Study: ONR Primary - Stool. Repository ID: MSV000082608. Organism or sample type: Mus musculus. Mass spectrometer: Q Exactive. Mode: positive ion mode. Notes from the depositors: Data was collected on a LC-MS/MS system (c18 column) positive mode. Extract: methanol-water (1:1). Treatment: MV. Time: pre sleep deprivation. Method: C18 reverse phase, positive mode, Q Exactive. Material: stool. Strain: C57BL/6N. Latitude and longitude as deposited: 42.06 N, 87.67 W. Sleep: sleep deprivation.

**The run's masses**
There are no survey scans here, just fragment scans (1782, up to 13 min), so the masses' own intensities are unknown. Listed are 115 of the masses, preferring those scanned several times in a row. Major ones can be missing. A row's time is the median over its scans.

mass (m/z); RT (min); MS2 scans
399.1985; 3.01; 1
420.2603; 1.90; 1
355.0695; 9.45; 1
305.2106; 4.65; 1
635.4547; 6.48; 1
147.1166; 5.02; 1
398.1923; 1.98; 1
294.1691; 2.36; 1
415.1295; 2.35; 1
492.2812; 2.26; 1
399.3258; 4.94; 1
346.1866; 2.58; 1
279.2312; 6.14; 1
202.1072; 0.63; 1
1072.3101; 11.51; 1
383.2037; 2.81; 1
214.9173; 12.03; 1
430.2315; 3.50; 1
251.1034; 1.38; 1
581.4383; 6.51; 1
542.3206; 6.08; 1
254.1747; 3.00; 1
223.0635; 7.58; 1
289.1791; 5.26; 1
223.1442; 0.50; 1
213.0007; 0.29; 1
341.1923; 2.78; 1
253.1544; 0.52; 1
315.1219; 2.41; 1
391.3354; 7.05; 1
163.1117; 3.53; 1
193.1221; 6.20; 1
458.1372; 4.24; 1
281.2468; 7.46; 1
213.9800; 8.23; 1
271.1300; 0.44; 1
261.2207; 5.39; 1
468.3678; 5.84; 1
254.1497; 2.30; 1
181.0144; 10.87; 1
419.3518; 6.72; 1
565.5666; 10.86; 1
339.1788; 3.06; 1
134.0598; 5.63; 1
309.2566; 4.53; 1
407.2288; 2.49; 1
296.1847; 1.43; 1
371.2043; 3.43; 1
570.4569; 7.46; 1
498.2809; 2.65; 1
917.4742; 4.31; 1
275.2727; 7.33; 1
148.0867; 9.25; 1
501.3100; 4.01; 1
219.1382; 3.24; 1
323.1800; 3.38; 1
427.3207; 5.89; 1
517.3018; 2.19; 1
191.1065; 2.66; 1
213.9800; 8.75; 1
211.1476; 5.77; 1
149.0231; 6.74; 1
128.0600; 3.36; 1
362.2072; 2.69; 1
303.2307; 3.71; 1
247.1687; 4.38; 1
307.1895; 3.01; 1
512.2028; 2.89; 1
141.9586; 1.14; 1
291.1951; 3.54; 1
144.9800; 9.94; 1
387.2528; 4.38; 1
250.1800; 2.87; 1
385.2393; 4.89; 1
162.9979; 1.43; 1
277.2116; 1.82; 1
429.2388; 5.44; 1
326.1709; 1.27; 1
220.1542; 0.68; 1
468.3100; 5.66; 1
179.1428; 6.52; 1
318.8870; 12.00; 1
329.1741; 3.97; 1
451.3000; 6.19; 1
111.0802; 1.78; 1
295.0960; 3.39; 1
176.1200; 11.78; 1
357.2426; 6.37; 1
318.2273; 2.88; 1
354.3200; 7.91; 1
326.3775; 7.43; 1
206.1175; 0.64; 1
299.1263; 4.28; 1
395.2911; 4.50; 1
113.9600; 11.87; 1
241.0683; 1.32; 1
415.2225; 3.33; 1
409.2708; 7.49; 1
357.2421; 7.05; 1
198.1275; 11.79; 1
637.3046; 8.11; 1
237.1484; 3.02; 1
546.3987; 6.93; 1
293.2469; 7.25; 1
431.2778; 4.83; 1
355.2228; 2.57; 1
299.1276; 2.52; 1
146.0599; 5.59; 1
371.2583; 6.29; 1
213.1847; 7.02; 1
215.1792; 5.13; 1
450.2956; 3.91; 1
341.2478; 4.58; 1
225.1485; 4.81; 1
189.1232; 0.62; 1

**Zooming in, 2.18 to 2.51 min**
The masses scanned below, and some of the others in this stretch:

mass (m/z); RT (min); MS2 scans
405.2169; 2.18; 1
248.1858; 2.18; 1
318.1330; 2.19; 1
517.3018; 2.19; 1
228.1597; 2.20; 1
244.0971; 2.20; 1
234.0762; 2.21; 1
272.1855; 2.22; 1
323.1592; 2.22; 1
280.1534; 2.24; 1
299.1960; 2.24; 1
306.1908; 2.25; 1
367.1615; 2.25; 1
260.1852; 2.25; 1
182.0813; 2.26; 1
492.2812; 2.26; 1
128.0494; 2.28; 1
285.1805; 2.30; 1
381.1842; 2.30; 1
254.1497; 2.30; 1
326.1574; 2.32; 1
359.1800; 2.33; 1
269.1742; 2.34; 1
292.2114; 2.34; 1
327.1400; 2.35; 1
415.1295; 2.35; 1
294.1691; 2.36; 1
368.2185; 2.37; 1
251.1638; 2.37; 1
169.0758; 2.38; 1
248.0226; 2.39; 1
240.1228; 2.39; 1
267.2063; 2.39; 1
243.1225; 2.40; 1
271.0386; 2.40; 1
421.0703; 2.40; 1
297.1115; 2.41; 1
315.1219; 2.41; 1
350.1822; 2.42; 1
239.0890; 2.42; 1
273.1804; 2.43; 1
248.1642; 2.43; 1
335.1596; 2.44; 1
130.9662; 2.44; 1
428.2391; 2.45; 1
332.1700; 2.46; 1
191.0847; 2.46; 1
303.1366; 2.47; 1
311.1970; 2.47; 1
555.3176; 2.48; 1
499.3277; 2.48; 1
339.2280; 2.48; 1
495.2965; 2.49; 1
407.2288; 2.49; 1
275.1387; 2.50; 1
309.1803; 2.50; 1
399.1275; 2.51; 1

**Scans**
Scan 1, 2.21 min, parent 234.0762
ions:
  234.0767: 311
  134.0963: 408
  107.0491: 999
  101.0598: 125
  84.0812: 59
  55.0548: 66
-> Best ion formula, uncertain: C12H12NO4+. Confidence 0.74.
Assigned peaks:
m/z 55.0548 C4H7+ (C8H5NO4 lost)
m/z 107.0491 C7H7O+ (C5H5NO3 lost)
m/z 134.0963 C9H12N+ (C3O4 lost)
m/z 234.0767 C12H12NO4+ (precursor)

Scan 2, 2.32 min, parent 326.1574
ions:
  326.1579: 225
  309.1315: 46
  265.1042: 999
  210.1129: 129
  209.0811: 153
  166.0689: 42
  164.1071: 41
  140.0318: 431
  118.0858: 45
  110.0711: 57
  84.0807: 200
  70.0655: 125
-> Ranked ion formulas (unconfirmed): C12H20N7O4+, score 0.25. By mass alone: 110.0711 C5H8N3+, 84.0807 C5H10N+, 70.0655 C4H8N+.

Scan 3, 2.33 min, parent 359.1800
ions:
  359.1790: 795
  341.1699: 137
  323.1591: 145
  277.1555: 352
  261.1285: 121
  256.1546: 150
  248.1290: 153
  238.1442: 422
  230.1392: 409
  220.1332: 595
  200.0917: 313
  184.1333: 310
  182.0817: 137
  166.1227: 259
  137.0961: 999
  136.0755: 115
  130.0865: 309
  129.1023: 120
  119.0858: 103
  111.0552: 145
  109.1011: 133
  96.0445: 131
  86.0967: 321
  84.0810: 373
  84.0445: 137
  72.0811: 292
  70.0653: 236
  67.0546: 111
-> Best ion formula, uncertain: C16H27N2O7+. Confidence 0.74.
Assigned peaks:
m/z 67.0546 C5H7+
m/z 70.0653 C4H8N+
m/z 72.0811 C4H10N+
m/z 84.0445 C4H6NO+
m/z 84.0810 C5H10N+
m/z 86.0967 C5H12N+
m/z 96.0445 C5H6NO+
m/z 109.1011 C8H13+
m/z 111.0552 C5H7N2O+
m/z 119.0858 C9H11+
m/z 129.1023 C6H13N2O+
m/z 130.0865 C6H12NO2+
m/z 136.0755 C8H10NO+
m/z 137.0961 C9H13O+
m/z 166.1227 C10H16NO+ (C6H11NO6 lost)
m/z 182.0817 C9H12NO3+ (C7H15NO4 lost)
m/z 184.1333 C10H18NO2+ (C6H9NO5 lost)
m/z 200.0917 C9H14NO4+ (C7H13NO3 lost)
m/z 220.1332 C13H18NO2+ (C3H9NO5 lost)
m/z 230.1392 C11H20NO4+ (C5H7NO3 lost)
m/z 238.1442 C13H20NO3+ (C3H7NO4 lost)
m/z 248.1290 C14H18NO3+
m/z 256.1546 C13H22NO4+ (C3H5NO3 lost)
m/z 277.1555 C15H21N2O3+
m/z 323.1591 C16H23N2O5+ (2 H2O lost)
m/z 341.1699 C16H25N2O6+ (H2O lost)
m/z 359.1790 C16H27N2O7+ (precursor)

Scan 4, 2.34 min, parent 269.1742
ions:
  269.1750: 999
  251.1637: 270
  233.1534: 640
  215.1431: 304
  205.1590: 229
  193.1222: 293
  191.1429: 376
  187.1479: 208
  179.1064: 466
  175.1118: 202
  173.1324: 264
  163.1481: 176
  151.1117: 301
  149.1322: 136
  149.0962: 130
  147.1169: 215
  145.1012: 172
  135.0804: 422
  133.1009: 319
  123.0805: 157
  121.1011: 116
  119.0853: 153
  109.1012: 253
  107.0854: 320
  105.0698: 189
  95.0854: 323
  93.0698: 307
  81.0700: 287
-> Losses from the precursor: H2O to 251.1637, 2 H2O to 233.1534, 3 H2O to 215.1431, CH2O2 + H2O to 205.1590. By mass alone: 163.1481 C12H19+, 151.1117 C10H15O+, 149.1322 C11H17+, 149.0962 C10H13O+, 147.1169 C11H15+, 135.0804 C9H11O+, 133.1009 C10H13+, 123.0805 C8H11O+, 121.1011 C9H13+, 119.0853 C9H11+, 109.1012 C8H13+, 107.0854 C8H11+, 105.0698 C8H9+, 95.0854 C7H11+, 93.0698 C7H9+, 81.0700 C6H9+.

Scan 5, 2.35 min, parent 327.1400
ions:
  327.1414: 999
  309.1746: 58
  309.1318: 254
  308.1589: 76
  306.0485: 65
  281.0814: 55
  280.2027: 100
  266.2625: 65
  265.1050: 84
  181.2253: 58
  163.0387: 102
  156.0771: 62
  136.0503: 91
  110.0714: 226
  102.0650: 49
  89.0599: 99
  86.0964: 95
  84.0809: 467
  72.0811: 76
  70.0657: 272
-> Ranked ion formulas (unconfirmed): C12H19N6O5+, score 0.46. By mass alone: 110.0714 C5H8N3+, 89.0599 C4H9O2+, 86.0964 C5H12N+, 84.0809 C5H10N+, 72.0811 C4H10N+, 70.0657 C4H8N+.

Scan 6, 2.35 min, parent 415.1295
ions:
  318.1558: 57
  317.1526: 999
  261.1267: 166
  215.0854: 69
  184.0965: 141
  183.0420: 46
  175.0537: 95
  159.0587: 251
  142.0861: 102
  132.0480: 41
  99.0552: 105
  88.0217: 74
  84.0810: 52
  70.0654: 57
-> [M+H]+ of C14H27N2O8PS, probably CCC(=O)SCCNC(=O)CCNC(=O)C(O)C(C)(C)COP(=O)(O)O. Confidence 0.75. Class: Carboxylic acids and derivatives.
Assigned peaks:
m/z 70.0654 C4H8N+
m/z 84.0810 C5H10N+
m/z 88.0217 C3H6NS+
m/z 99.0552 C4H7N2O+
m/z 132.0480 C5H10NOS+ (*NCCSC(=O)CC)
m/z 142.0861 C7H12NO2+
m/z 159.0587 C6H11N2OS+
m/z 183.0420 C5H12O5P+ (*C(O)C(C)(C)COP(=O)(O)O)
m/z 184.0965 C9H14NO3+
m/z 215.0854 C9H15N2O2S+
m/z 261.1267 C11H21N2O3S+ (C3H7O5P lost)
m/z 317.1526 C14H25N2O4S+ (*CC(C)(C)C(O)C(=O)NCCC(=O)NCCSC(=O)CC)
Chance of each structure for C14H27N2O8PS [M+H]+:
CCC(=O)SCCNC(=O)CCNC(=O)C(O)C(C)(C)COP(=O)(O)O: 0.75
none of these: 0.25

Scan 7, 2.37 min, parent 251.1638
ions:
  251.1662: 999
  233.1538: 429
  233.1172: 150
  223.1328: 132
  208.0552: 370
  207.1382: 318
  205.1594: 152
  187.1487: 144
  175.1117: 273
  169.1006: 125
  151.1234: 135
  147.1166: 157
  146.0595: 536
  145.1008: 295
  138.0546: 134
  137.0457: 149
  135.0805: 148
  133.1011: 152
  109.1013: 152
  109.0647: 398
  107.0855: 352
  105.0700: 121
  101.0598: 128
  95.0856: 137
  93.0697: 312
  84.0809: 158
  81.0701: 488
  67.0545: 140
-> Losses from the precursor: H2O to 233.1538, C2H4 to 223.1328, CH2O2 to 205.1594, CH2O2 + H2O to 187.1487. By mass alone: 147.1166 C11H15+, 145.1008 C11H13+, 135.0805 C9H11O+, 133.1011 C10H13+, 109.1013 C8H13+, 109.0647 C7H9O+, 107.0855 C8H11+, 105.0700 C8H9+, 101.0598 C5H9O2+, 95.0856 C7H11+, 93.0697 C7H9+, 84.0809 C5H10N+, 81.0701 C6H9+, 67.0545 C5H7+.

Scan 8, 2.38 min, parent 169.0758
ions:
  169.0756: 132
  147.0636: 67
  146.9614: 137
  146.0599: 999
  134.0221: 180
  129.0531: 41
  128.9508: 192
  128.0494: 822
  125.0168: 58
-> Probably not a sample metabolite as such: calcium adduct ion, CaC5H13N4+. Confidence 0.74.

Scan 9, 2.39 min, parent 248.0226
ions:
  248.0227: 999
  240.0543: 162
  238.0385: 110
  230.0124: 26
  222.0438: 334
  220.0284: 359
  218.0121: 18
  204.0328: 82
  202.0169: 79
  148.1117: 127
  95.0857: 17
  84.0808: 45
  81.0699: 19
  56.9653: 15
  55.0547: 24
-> Probably not a sample metabolite as such: calcium adduct ion, CaC10H10NO4+. Confidence 0.82.

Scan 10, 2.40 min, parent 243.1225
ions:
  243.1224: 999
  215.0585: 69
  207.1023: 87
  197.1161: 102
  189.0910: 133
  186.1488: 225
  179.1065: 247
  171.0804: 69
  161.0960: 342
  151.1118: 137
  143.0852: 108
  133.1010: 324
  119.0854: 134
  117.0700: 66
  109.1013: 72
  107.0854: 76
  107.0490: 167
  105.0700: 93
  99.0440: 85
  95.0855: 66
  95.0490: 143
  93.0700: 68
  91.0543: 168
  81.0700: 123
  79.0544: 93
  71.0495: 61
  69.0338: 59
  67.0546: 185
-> Losses from the precursor: 2 H2O to 207.1023, 3 H2O to 189.0910, CH2O2 + H2O to 179.1065, C6H10O5 to 81.0700. By mass alone: 151.1118 C10H15O+, 133.1010 C10H13+, 119.0854 C9H11+, 109.1013 C8H13+, 107.0854 C8H11+, 107.0490 C7H7O+, 105.0700 C8H9+, 99.0440 C5H7O2+, 95.0855 C7H11+, 95.0490 C6H7O+, 93.0700 C7H9+, 91.0543 C7H7+, 81.0700 C6H9+, 79.0544 C6H7+, 71.0495 C4H7O+, 69.0338 C4H5O+, 67.0546 C5H7+.

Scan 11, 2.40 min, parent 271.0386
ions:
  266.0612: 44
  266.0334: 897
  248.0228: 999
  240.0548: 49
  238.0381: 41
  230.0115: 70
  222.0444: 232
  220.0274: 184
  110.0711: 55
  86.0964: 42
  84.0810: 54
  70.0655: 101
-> Reads as metal adduct ion. Confidence 0.66.

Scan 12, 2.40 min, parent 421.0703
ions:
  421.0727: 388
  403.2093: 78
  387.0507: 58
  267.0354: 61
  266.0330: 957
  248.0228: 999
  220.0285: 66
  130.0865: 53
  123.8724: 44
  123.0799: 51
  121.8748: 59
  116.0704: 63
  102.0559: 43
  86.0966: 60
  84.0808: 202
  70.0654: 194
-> By mass alone: 130.0865 C6H12NO2+, 116.0704 C5H10NO2+, 86.0966 C5H12N+, 84.0808 C5H10N+, 70.0654 C4H8N+.

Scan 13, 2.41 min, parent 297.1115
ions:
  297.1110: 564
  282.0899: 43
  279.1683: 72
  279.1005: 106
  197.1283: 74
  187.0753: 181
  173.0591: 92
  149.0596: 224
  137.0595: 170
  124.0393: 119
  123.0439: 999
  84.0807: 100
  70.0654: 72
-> Likely formula C18H16O4 ([M+H]+, ion C18H17O4+). Confidence 0.71.
Assigned peaks:
m/z 123.0439 C7H7O2+ (C11H10O2 lost)
m/z 137.0595 C8H9O2+ (C10H8O2 lost)
m/z 149.0596 C9H9O2+ (C9H8O2 lost)
m/z 173.0591 C11H9O2+ (C7H8O2 lost)
m/z 187.0753 C12H11O2+ (C6H6O2 lost)
m/z 279.1005 C18H15O3+ (H2O lost)
m/z 297.1110 C18H17O4+ (precursor)
Chance of each structure for C18H16O4 [M+H]+:
5,6,6a,7-tetrahydrobenzo[a]anthracene-3,4,9,10-tetrol, Oc1cc2c(cc1O)CC1CCc3c(ccc(O)c3O)C1=C2: 0.40
5,6,11,12-tetrahydrotetracene-1,4,7,10-tetrol, Oc1ccc(O)c2c1CC1=C(C2)Cc2c(O)ccc(O)c2C1: 0.05
none of these: 0.55

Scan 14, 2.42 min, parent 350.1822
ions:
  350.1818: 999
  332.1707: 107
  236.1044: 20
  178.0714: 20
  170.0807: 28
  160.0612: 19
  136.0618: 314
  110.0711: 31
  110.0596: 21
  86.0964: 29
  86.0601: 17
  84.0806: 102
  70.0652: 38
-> Ranked ion formulas (unconfirmed): C16H24N5O4+, score 0.80. If right, neutral C16H23N5O4, [M+H]+. If C16H24N5O4+: assigned product ions: 332.1707 C16H22N5O3+, 178.0714 C7H8N5O+, 170.0807 C8H12NO3+, 136.0618 C5H6N5+, 110.0711 C5H8N3+, 110.0596 C6H8NO+, 86.0964 C5H12N+, 86.0601 C4H8NO+, 84.0806 C5H10N+, 70.0652 C4H8N+.

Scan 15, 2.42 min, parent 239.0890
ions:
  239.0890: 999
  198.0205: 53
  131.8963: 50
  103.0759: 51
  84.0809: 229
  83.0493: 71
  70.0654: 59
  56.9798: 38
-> By mass alone: 103.0759 C5H11O2+, 84.0809 C5H10N+, 83.0493 C5H7O+, 70.0654 C4H8N+.

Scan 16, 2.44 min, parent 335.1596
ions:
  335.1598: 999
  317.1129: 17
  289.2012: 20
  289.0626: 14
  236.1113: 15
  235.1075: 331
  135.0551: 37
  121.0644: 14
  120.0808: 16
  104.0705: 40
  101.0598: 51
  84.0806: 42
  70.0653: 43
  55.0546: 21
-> Best ion formula, uncertain: C17H23N2O5+. A better scan would help confirm this. Confidence 0.84.
Assigned peaks:
m/z 55.0546 C4H7+
m/z 70.0653 C4H8N+
m/z 84.0806 C5H10N+
m/z 101.0598 C5H9O2+
m/z 104.0705 C4H10NO2+
m/z 120.0808 C8H10N+
m/z 121.0644 C8H9O+
m/z 135.0551 C7H7N2O+
m/z 235.1075 C12H15N2O3+ (C5H8O2 lost)
m/z 335.1598 C17H23N2O5+ (precursor)

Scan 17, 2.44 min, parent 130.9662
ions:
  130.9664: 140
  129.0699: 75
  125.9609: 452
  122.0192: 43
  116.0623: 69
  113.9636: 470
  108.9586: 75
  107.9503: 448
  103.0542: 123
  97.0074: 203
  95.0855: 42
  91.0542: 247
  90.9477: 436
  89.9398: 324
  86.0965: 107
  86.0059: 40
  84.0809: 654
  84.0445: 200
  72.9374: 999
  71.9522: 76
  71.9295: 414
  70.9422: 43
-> Reads as inorganic or metal-containing ion. Confidence 0.80.

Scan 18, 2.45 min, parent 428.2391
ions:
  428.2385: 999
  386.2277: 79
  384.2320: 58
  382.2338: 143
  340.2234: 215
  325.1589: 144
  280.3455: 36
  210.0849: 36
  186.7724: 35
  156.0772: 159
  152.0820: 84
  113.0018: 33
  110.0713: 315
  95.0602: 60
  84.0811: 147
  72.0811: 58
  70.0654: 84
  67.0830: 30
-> Ranked ion formulas (unconfirmed): C20H34N3O7+, score 0.67. If right, neutral C20H33N3O7, [M+H]+. If C20H34N3O7+: fragments: 386.2277 C18H32N3O6+, 382.2338 C19H32N3O5+, 340.2234 C17H30N3O4+, 156.0772 C6H10N3O2+, 152.0820 C7H10N3O+, 110.0713 C5H8N3+, 95.0602 C5H7N2+, 84.0811 C5H10N+, 72.0811 C4H10N+, 70.0654 C4H8N+. Losses from the precursor: C2H2O to 386.2277, CH2O2 to 382.2338.

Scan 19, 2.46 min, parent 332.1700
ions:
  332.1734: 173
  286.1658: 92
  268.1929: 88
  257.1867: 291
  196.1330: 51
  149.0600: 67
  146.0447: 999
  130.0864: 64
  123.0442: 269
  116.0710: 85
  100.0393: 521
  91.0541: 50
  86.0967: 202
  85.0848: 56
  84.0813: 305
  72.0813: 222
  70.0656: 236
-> Likely formula C15H25NO7 ([M+H]+, ion C15H26NO7+). Confidence 0.85. Class: Carboxylic acids and derivatives.
Assigned peaks:
m/z 70.0656 C4H8N+
m/z 72.0813 C4H10N+
m/z 84.0813 C5H10N+
m/z 86.0967 C5H12N+
m/z 91.0541 C7H7+
m/z 100.0393 C4H6NO2+
m/z 116.0710 C5H10NO2+
m/z 123.0442 C7H7O2+
m/z 130.0864 C6H12NO2+
m/z 146.0447 C5H8NO4+ (C10H18O3 lost)
m/z 149.0600 C9H9O2+
m/z 196.1330 C11H18NO2+ (C4H8O5 lost)
m/z 286.1658 C14H24NO5+ (CH2O2 lost)
m/z 332.1734 C15H26NO7+ (precursor)

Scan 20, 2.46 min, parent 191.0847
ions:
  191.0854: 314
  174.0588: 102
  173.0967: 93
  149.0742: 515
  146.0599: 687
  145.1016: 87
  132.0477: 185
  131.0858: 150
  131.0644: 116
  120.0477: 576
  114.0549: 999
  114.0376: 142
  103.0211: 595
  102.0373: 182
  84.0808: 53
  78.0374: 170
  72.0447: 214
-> Likely formula C7H14N2O2S ([M+H]+, ion C7H15N2O2S+). Confidence 0.81.
Assigned peaks:
m/z 72.0447 C3H6NO+ (C4H9NOS lost)
m/z 78.0374 C2H8NS+ (C5H7NO2 lost)
m/z 84.0808 C5H10N+ (C2H5NO2S lost)
m/z 102.0373 C4H8NS+ (C3H7NO2 lost)
m/z 103.0211 C4H7OS+ (C3H8N2O lost)
m/z 114.0376 C5H8NS+ (C2H7NO2 lost)
m/z 114.0549 C5H8NO2+ (C2H7NS lost)
m/z 120.0477 C4H10NOS+ (C3H5NO lost)
m/z 131.0644 C5H11N2S+ (C2H4O2 lost)
m/z 132.0477 C5H10NOS+ (C2H5NO lost)
m/z 149.0742 C5H13N2OS+ (C2H2O lost)
m/z 174.0588 C7H12NO2S+ (NH3 lost)
m/z 191.0854 C7H15N2O2S+ (precursor)
Chance of each structure for C7H14N2O2S [M+H]+:
S-[2-(3-aminopropanoylamino)ethyl] ethanethioate, CC(=O)SCCNC(=O)CCN: 0.24
3-acetamido-N-(2-sulfanylethyl)propanamide, CC(=O)NCCC(=O)NCCS: 0.05
CC(=O)NCCC(=O)SCCN (in silico): 0.04
none of these: 0.67

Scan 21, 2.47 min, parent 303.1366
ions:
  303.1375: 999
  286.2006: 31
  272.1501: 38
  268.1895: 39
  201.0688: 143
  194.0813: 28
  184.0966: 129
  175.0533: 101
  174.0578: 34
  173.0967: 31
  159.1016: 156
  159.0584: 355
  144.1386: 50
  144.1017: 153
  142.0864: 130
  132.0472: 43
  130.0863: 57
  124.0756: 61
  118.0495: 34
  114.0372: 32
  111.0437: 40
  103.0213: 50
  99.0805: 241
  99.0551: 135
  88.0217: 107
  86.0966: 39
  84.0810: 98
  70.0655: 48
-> Likely formula C13H22N2O4S ([M+H]+, ion C13H23N2O4S+). A better scan would help confirm this. Confidence 0.71.
Assigned peaks:
m/z 70.0655 C4H8N+
m/z 84.0810 C5H10N+
m/z 86.0966 C5H12N+
m/z 88.0217 C3H6NS+
m/z 99.0551 C4H7N2O+
m/z 99.0805 C6H11O+
m/z 103.0213 C4H7OS+
m/z 111.0437 C6H7O2+ (C7H16N2O2S lost)
m/z 114.0372 C5H8NS+ (C8H15NO4 lost)
m/z 118.0495 C4H8NO3+ (C9H15NOS lost)
m/z 124.0756 C7H10NO+ (C6H13NO3S lost)
m/z 130.0863 C6H12NO2+ (C7H11NO2S lost)
m/z 132.0472 C5H10NOS+ (C8H13NO3 lost)
m/z 142.0864 C7H12NO2+ (C6H11NO2S lost)
m/z 144.1017 C7H14NO2+ (C6H9NO2S lost)
m/z 144.1386 C8H18NO+ (C5H5NO3S lost)
m/z 159.0584 C6H11N2OS+ (C7H12O3 lost)
m/z 159.1016 C8H15O3+ (C5H8N2OS lost)
m/z 173.0967 C12H13O+
m/z 174.0578 C7H12NO2S+ (C6H11NO2 lost)
m/z 175.0533 C6H11N2O2S+ (C7H12O2 lost)
m/z 184.0966 C9H14NO3+ (C4H9NOS lost)
m/z 194.0813 C10H12NO3+
m/z 201.0688 C8H13N2O2S+ (C5H10O2 lost)
m/z 303.1375 C13H23N2O4S+ (precursor)

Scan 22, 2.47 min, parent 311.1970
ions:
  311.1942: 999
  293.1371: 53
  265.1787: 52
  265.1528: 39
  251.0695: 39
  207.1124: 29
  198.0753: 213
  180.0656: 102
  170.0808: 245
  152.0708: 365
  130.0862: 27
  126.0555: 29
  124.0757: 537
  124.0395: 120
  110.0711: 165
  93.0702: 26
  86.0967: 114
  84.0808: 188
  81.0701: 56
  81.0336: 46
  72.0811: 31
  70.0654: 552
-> Ranked ion formulas (unconfirmed): C16H27N2O4+, score 0.15. By mass alone: 152.0708 C8H10NO2+, 126.0555 C6H8NO2+, 124.0757 C7H10NO+, 124.0395 C6H6NO2+, 110.0711 C5H8N3+, 86.0967 C5H12N+, 84.0808 C5H10N+, 81.0701 C6H9+, 81.0336 C5H5O+, 72.0811 C4H10N+, 70.0654 C4H8N+.

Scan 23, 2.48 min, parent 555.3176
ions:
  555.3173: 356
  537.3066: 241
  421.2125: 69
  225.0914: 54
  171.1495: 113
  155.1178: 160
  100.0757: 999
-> Best ion formula, uncertain: C30H43N4O6+. A better scan would help confirm this. Confidence 0.69.
Assigned peaks:
m/z 100.0757 C5H10NO+
m/z 155.1178 C8H15N2O+
m/z 171.1495 C9H19N2O+
m/z 225.0914 C15H13O2+
m/z 421.2125 C25H29N2O4+ (C5H14N2O2 lost)
m/z 537.3066 C30H41N4O5+ (H2O lost)
m/z 555.3173 C30H43N4O6+ (precursor)

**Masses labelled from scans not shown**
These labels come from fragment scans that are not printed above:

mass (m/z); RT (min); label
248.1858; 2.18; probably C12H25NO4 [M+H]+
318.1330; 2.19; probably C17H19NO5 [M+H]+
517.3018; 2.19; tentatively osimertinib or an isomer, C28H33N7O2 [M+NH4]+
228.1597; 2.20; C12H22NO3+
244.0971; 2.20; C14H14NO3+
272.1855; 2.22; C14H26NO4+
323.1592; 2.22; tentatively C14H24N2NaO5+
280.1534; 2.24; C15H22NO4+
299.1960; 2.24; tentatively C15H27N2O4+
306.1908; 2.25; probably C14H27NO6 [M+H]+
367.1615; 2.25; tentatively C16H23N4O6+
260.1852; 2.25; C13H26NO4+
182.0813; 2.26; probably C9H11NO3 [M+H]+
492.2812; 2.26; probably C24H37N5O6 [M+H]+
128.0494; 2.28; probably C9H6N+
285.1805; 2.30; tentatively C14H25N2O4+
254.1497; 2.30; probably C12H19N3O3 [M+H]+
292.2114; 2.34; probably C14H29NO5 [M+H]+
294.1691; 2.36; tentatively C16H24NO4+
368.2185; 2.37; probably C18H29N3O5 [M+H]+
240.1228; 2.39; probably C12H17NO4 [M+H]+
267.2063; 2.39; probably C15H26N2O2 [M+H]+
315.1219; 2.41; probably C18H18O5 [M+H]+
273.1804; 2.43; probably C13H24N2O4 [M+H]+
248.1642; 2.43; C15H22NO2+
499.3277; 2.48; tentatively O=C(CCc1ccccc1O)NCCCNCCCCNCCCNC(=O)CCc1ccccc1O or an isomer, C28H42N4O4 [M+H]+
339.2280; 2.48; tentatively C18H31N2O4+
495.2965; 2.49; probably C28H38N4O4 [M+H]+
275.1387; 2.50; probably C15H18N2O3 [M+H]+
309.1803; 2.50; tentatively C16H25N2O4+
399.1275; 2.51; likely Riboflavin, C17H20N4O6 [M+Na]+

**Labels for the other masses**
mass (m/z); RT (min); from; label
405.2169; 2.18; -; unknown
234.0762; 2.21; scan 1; tentatively C12H12NO4+
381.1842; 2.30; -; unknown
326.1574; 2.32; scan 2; unknown
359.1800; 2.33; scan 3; tentatively C16H27N2O7+
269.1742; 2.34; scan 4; unknown
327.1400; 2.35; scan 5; unknown
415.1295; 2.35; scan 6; likely CCC(=O)SCCNC(=O)CCNC(=O)C(O)C(C)(C)COP(=O)(O)O, C14H27N2O8PS [M+H]+
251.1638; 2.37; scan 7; unknown
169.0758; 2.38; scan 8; probably a calcium adduct ion
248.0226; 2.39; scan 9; probably a calcium adduct ion
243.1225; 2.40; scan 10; unknown
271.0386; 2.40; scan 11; probably a metal adduct ion
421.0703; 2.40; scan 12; unknown
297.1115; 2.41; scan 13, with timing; probably [M+H-H2O]+ of the molecule that gives 315.1219 (C18H18O5)
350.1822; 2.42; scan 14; unknown
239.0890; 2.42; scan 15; unknown
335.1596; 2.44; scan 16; tentatively C17H23N2O5+
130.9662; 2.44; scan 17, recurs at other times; probably an inorganic or metal-containing ion (perhaps background, or a peak's tail)
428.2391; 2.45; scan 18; unknown
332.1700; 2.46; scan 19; probably C15H25NO7 [M+H]+
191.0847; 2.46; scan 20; probably C7H14N2O2S [M+H]+
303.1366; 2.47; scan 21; probably C13H22N2O4S [M+H]+
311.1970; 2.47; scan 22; unknown
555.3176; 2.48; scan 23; tentatively C30H43N4O6+
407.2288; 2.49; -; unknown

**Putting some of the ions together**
- At 2.41 min, 2 masses probably come from one molecule, C18H18O5: 315.1219 [M+H]+ and 297.1115 [M+H-H2O]+.